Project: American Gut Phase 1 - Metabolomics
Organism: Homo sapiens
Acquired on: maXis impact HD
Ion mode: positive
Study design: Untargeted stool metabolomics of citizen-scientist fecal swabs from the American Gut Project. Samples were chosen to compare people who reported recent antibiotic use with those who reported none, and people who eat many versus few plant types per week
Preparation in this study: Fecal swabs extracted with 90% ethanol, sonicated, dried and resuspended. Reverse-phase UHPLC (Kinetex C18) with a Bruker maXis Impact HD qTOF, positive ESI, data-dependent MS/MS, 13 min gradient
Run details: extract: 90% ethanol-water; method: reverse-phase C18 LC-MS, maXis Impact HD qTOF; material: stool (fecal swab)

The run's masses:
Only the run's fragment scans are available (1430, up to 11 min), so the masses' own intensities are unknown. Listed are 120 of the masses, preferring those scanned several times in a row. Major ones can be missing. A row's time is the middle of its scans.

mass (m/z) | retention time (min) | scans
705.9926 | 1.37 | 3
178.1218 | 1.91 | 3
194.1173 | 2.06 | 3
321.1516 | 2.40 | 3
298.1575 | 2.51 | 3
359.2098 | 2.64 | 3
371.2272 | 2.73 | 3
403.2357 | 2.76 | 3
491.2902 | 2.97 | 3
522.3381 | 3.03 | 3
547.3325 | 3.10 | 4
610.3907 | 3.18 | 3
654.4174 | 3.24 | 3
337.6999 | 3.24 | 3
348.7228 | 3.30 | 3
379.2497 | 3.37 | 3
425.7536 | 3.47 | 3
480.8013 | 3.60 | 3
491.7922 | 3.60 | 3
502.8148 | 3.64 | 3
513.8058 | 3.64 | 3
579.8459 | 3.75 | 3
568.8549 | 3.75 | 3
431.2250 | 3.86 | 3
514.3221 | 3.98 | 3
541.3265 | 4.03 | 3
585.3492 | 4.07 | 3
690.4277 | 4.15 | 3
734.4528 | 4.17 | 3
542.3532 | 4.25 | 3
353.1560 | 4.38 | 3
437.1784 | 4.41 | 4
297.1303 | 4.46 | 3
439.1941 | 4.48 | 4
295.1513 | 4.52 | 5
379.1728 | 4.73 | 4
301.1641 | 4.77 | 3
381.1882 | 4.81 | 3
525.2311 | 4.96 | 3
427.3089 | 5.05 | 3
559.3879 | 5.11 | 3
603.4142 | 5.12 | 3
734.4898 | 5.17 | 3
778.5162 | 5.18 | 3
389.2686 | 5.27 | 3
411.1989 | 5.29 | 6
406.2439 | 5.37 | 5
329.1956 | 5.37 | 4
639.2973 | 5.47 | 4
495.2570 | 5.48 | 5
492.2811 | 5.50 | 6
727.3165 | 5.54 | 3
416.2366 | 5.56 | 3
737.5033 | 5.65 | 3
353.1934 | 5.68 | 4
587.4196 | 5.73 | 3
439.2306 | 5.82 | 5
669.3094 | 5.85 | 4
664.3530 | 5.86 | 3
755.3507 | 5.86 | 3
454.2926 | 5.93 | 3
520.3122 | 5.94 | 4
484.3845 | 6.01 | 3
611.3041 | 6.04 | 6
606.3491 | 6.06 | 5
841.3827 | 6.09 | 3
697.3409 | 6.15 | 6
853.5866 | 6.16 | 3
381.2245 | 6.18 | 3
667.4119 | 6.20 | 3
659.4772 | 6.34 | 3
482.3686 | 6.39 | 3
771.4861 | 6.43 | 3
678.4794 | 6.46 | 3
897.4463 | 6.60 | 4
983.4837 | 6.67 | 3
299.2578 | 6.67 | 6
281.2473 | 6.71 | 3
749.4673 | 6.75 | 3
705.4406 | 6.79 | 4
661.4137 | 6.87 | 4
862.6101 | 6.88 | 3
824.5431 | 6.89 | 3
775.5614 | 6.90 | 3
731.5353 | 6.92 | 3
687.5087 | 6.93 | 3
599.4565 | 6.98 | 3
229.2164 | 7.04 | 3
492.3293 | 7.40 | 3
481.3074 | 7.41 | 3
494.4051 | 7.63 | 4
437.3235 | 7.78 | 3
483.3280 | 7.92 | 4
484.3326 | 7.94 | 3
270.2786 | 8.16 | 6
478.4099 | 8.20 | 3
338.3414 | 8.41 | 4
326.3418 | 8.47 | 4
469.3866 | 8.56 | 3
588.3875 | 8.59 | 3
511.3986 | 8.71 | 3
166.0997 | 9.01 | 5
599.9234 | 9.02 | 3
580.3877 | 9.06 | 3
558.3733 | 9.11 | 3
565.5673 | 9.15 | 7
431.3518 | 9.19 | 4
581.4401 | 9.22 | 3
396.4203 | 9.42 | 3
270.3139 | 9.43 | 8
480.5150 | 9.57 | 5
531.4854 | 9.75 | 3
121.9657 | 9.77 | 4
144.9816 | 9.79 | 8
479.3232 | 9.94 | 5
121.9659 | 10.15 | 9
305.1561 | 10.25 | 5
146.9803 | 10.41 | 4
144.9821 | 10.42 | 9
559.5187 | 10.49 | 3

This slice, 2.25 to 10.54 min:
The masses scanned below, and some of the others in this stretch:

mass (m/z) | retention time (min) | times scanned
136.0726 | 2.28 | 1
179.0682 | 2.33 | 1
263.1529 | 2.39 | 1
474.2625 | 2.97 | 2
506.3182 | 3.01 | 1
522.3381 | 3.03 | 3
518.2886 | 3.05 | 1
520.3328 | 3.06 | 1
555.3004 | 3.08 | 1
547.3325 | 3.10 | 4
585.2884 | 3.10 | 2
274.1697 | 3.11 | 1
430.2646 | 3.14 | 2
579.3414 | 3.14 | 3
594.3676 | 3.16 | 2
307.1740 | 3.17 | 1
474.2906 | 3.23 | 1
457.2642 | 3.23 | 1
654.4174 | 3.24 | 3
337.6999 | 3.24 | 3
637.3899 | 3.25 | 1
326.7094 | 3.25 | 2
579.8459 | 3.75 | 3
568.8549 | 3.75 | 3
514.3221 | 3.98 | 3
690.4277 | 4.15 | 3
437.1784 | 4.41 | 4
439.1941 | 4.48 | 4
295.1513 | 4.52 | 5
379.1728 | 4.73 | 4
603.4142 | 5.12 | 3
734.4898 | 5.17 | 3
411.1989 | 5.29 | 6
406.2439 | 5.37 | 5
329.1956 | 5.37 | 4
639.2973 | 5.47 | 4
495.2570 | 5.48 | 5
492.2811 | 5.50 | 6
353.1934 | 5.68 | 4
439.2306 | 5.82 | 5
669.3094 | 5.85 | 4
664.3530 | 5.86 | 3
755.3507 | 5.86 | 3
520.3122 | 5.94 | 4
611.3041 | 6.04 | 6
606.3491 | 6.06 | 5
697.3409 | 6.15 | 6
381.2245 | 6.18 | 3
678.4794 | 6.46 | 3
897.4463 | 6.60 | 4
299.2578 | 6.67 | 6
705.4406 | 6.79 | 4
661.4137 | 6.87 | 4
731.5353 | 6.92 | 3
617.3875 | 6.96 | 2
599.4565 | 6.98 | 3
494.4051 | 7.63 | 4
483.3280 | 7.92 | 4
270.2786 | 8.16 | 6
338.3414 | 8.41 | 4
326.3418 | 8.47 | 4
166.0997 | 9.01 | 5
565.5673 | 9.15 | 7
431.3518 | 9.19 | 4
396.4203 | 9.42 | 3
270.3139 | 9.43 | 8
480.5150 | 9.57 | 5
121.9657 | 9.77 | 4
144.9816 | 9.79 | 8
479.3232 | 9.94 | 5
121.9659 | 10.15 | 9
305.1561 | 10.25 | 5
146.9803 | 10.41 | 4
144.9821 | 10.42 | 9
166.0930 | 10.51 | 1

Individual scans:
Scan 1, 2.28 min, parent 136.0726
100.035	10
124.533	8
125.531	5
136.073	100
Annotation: Tentative composition C6H11NNaO+. May be an in-source fragment.

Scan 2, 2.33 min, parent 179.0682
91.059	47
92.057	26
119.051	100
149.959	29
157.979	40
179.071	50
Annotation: Tentative composition C8H12NaO3+. Another ion of the same compound would help confirm this.

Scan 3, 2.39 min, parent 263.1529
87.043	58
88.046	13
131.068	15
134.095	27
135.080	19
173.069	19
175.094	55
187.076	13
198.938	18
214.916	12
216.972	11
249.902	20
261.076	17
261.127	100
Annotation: By mass alone: 134.095 C9H12N+, 87.043 C4H7O2+. No confident formula. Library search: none.

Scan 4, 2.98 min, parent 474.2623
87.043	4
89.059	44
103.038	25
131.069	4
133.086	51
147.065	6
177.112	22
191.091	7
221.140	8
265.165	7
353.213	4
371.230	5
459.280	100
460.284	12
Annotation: By mass alone: 103.038 C4H7O3+, 89.059 C4H9O2+. Often a marker: 89.059 (polyethylene glycol unit); isomers are possible. No confident formula. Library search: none.

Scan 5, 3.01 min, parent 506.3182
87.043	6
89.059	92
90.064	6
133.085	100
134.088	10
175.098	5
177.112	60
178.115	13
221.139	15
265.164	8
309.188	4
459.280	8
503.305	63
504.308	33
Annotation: By mass alone: 89.059 C4H9O2+, 87.043 C4H7O2+. Often a marker: 89.059 (polyethylene glycol unit); isomers are possible. No confident formula. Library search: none.

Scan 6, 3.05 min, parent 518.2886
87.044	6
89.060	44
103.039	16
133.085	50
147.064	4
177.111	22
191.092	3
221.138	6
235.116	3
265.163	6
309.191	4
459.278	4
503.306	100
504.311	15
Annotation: By mass alone: 103.039 C4H7O3+, 89.060 C4H9O2+, 87.044 C4H7O2+. Often a marker: 89.060 (polyethylene glycol unit); isomers are possible. No confident formula. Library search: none.

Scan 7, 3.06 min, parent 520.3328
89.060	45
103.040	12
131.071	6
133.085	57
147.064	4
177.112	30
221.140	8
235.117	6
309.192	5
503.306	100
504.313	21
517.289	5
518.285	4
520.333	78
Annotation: Likely undecaethylene glycol, OCCOCCOCCOCCOCCOCCOCCOCCOCCOCCOCCO (C22H46O12, [M+NH4]+). (p = 0.84). Likely class: Organooxygen compounds.
Ranked candidates for C22H46O12 [M+NH4]+:
- 0.84 undecaethylene glycol, OCCOCCOCCOCCOCCOCCOCCOCCOCCOCCOCCO
- 0.16 none of these
Assigned peaks:
- 520.333 precursor
- 503.306 C22H47O12+ loss of NH3
- 235.117 C10H19O6+
- 133.085 C6H13O3+
- 103.040 C4H7O3+
- 89.060 C4H9O2+

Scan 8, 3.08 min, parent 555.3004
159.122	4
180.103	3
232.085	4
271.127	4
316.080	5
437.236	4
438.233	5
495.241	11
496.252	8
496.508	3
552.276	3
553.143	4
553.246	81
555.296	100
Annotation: Tentative composition C23H48NaO13+. Another ion of the same compound would help confirm this.

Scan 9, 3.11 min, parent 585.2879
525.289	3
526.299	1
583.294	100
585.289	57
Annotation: Tentative composition C24H50KO13+. Another ion of the same compound would help confirm this. Much of the strong signal is not assigned to this ion.

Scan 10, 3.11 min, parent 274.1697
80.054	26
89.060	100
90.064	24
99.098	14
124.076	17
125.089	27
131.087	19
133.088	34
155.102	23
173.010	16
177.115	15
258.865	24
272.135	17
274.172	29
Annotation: By mass alone: 124.076 C7H10NO+. No confident formula. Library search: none.

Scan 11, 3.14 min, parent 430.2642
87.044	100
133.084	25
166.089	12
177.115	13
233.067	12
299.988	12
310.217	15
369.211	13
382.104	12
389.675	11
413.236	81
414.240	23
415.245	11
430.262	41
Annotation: Neutral losses: NH3 to 413.236. By mass alone: 87.044 C4H7O2+. No confident formula. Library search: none.

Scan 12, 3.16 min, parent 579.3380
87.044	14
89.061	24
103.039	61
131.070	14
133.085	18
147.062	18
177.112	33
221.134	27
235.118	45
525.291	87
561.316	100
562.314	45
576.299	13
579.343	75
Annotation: By mass alone: 103.039 C4H7O3+, 87.044 C4H7O2+. No confident formula. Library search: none.

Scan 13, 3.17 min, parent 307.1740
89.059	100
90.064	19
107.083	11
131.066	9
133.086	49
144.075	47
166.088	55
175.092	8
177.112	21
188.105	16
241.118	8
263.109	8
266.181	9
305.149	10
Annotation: By mass alone: 133.086 C6H13O3+, 89.059 C4H9O2+. Often a marker: 133.086 (polyethylene glycol unit), 89.059 (polyethylene glycol unit); isomers are possible. No confident formula. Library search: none.

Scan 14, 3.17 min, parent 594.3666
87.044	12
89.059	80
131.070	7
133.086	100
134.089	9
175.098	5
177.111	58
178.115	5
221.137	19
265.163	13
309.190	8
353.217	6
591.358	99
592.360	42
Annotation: Ion C25H56NO14+, likely [M+NH4]+ of C25H52O14; structure open. (p = 0.89). Likely class: Organooxygen compounds.
Ranked candidates for C25H52O14 [M+NH4]+:
- 0.08 OCCOCCOCCOCCOCCOCCOCCOCCOCCOCCOCCOCCOCO (in silico)
- 0.05 OCCOCCOCCOCCOCCOCCOCCOCCOCCOCCOCCOCC(O)CO (in silico)
- 0.87 none of these
Assigned peaks:
- 309.190 C14H29O7+
- 265.163 C12H25O6+
- 221.137 C10H21O5+
- 133.086 C6H13O3+
- 131.070 C6H11O3+
- 89.059 C4H9O2+
- 87.044 C4H7O2+

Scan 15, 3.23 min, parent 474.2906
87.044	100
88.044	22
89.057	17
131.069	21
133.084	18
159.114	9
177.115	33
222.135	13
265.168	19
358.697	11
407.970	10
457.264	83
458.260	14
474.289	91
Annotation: Tentative composition C20H44NO11+. Another ion of the same compound would help confirm this. (p = 0.75).
Assigned peaks:
- 474.289 precursor
- 458.260 C19H40NO11+ loss of CH4
- 457.264 C20H41O11+ loss of NH3
- 131.069 C6H11O3+
- 87.044 C4H7O2+

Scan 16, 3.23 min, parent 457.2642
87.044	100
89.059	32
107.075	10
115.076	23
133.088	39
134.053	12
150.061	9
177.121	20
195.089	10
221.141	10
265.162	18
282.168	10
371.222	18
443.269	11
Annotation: Tentative composition C20H41O11+. (p = 0.77).
Ranked candidates for C20H40O11 [M+H]+:
- 0.14 COC(=O)CCOCCOCCOCCOCCOCCOCCOCCOCCO
- 0.05 CC(=O)OCCOCCOCCOCCOCCOCCOCCOCCOCCO (in silico)
- 0.04 CC1(C)OCC(COC(CO)OCCOCCOCCOCCOCCOCCO)O1
- 0.77 none of these
Assigned peaks:
- 115.076 C6H11O2+
- 89.059 C4H9O2+
- 87.044 C4H7O2+

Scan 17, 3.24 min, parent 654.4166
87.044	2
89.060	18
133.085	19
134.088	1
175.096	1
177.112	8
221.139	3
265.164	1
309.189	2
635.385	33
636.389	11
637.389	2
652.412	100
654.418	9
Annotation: Likely HO-PEG14-OH, OCCOCCOCCOCCOCCOCCOCCOCCOCCOCCOCCOCCOCCOCCO (C28H58O15, [M+NH4]+). What was isolated is the M+2 isotope of that ion. (p = 0.77)

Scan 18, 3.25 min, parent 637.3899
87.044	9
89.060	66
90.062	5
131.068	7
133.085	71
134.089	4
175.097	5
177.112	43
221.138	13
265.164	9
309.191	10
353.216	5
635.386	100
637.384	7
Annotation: Tentatively HO-PEG14-OH, OCCOCCOCCOCCOCCOCCOCCOCCOCCOCCOCCOCCOCCOCCO or a related isomer (C28H58O15, [M+H]+). What was isolated is the M+2 isotope of that ion. (p = 0.57)

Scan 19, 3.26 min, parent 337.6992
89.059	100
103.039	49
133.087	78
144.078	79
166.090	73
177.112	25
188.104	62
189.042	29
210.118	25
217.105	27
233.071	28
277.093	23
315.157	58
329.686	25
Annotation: By mass alone: 133.087 C6H13O3+, 103.039 C4H7O3+, 89.059 C4H9O2+. Often a marker: 133.087 (polyethylene glycol unit), 89.059 (polyethylene glycol unit); isomers are possible. No confident formula. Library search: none.

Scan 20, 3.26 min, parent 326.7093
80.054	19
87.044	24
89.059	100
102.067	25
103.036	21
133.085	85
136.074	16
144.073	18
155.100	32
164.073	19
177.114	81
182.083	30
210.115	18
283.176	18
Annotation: By mass alone: 89.059 C4H9O2+, 87.044 C4H7O2+. Often a marker: 89.059 (polyethylene glycol unit); isomers are possible. No confident formula. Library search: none.

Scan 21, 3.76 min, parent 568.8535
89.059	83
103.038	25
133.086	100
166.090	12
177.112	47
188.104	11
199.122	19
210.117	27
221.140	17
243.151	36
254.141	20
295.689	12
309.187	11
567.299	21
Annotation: By mass alone: 89.059 C4H9O2+. Often a marker: 89.059 (polyethylene glycol unit); isomers are possible. No confident formula. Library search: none.

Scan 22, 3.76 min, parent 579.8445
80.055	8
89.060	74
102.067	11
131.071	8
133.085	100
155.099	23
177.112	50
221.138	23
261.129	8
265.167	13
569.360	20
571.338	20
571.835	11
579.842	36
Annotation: By mass alone: 131.071 C6H11O3+, 89.060 C4H9O2+. Often a marker: 89.060 (polyethylene glycol unit); isomers are possible. No confident formula. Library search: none.

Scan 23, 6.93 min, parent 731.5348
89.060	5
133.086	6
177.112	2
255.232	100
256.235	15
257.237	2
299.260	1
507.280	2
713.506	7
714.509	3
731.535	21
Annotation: Tentative composition C37H77O13+. What was isolated is the M+2 isotope of that ion. (p = 0.59)

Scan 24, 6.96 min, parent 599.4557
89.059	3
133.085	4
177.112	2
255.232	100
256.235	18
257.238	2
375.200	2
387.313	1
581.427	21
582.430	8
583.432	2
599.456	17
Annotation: Tentative composition C31H65O10+. What was isolated is the M+2 isotope of that ion. (p = 0.62)

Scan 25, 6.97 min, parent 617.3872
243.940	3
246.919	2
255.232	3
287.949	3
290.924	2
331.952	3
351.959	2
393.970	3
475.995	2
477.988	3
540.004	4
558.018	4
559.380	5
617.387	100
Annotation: Tentative composition C30H58NaO11+. This scan alone may not settle the call.

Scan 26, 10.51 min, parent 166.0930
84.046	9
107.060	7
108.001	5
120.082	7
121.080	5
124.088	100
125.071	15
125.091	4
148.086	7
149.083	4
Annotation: No confident formula. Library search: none.

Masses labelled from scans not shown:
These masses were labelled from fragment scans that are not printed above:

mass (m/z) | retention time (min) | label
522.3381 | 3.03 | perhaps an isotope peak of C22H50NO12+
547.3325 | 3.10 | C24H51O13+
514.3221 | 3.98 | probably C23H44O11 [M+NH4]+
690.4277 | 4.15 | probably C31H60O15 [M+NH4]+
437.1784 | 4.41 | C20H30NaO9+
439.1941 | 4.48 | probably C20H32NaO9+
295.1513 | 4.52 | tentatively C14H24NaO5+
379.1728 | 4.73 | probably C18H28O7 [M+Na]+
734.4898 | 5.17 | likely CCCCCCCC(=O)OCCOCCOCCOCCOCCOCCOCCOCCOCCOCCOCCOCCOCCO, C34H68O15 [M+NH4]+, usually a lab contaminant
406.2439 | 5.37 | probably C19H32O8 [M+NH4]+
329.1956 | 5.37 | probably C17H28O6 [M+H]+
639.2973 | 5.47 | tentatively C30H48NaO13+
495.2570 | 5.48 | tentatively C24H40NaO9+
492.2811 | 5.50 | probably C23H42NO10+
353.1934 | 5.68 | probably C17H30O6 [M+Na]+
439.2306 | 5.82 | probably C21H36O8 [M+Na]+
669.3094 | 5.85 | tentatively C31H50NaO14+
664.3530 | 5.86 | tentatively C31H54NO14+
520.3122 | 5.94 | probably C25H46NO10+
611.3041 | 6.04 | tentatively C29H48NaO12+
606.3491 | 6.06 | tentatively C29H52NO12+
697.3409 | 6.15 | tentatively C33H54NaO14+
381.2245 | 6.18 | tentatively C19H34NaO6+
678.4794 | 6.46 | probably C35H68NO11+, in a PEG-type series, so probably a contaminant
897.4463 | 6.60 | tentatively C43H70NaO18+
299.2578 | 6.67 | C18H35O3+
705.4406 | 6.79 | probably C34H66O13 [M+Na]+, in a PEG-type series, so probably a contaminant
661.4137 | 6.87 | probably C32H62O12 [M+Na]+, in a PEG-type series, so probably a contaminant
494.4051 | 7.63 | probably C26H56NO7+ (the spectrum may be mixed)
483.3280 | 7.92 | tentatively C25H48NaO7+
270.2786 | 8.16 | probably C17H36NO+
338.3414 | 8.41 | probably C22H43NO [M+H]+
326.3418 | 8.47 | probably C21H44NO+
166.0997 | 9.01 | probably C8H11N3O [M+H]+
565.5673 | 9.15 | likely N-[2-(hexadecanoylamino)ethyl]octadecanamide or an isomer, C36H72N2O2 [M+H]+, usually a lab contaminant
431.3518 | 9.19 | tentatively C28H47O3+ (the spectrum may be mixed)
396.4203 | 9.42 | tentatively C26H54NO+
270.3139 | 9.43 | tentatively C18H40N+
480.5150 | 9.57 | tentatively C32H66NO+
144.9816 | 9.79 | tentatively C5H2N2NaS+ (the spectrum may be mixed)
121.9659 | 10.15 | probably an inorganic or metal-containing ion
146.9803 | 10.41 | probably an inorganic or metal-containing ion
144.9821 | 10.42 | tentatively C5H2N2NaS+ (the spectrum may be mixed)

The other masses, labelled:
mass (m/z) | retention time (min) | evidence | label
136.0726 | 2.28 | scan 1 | tentatively C6H11NNaO+
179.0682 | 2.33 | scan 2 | tentatively C8H12NaO3+
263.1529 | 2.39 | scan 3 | unlabelled
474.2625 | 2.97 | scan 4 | unlabelled
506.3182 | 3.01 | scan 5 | unlabelled
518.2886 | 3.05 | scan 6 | unlabelled
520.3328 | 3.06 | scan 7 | likely undecaethylene glycol, C22H46O12 [M+NH4]+, usually a lab contaminant
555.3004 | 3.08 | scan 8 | tentatively C23H48NaO13+
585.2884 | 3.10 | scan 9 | tentatively C24H50KO13+ (the spectrum may be mixed)
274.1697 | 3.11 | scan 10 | unlabelled
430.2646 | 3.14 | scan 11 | unlabelled
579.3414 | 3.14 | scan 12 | unlabelled
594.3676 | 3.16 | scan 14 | probably C25H52O14 [M+NH4]+
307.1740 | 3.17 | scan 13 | unlabelled
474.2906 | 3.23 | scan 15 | tentatively C20H44NO11+
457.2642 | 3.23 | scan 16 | tentatively C20H41O11+, in a PEG-type series, so probably a contaminant
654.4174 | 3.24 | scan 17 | perhaps an isotope peak of C28H62NO15+
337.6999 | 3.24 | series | likely a PEG-type polymer or detergent, in a series 44.026 Da apart in neutral mass
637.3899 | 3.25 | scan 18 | perhaps an isotope peak of C28H59O15+
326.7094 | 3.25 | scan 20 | unlabelled
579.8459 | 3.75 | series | likely a PEG-type polymer or detergent, in a series 44.026 Da apart in neutral mass
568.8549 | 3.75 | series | likely a PEG-type polymer or detergent, in a series 44.026 Da apart in neutral mass
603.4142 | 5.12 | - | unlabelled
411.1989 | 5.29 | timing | probably [M+Na]+ of the molecule that gives 406.2439 (C19H32O8)
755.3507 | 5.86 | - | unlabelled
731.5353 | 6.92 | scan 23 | perhaps an isotope peak of C37H77O13+
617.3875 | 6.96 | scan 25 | tentatively C30H58NaO11+, in a PEG-type series, so probably a contaminant
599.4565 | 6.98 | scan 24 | perhaps an isotope peak of C31H65O10+
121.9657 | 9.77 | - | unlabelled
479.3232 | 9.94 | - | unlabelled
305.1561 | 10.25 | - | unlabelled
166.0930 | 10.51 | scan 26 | unlabelled

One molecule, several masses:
- At 5.37 min, 2 masses probably come from one molecule, C19H32O8: 406.2439 [M+NH4]+ and 411.1989 [M+Na]+.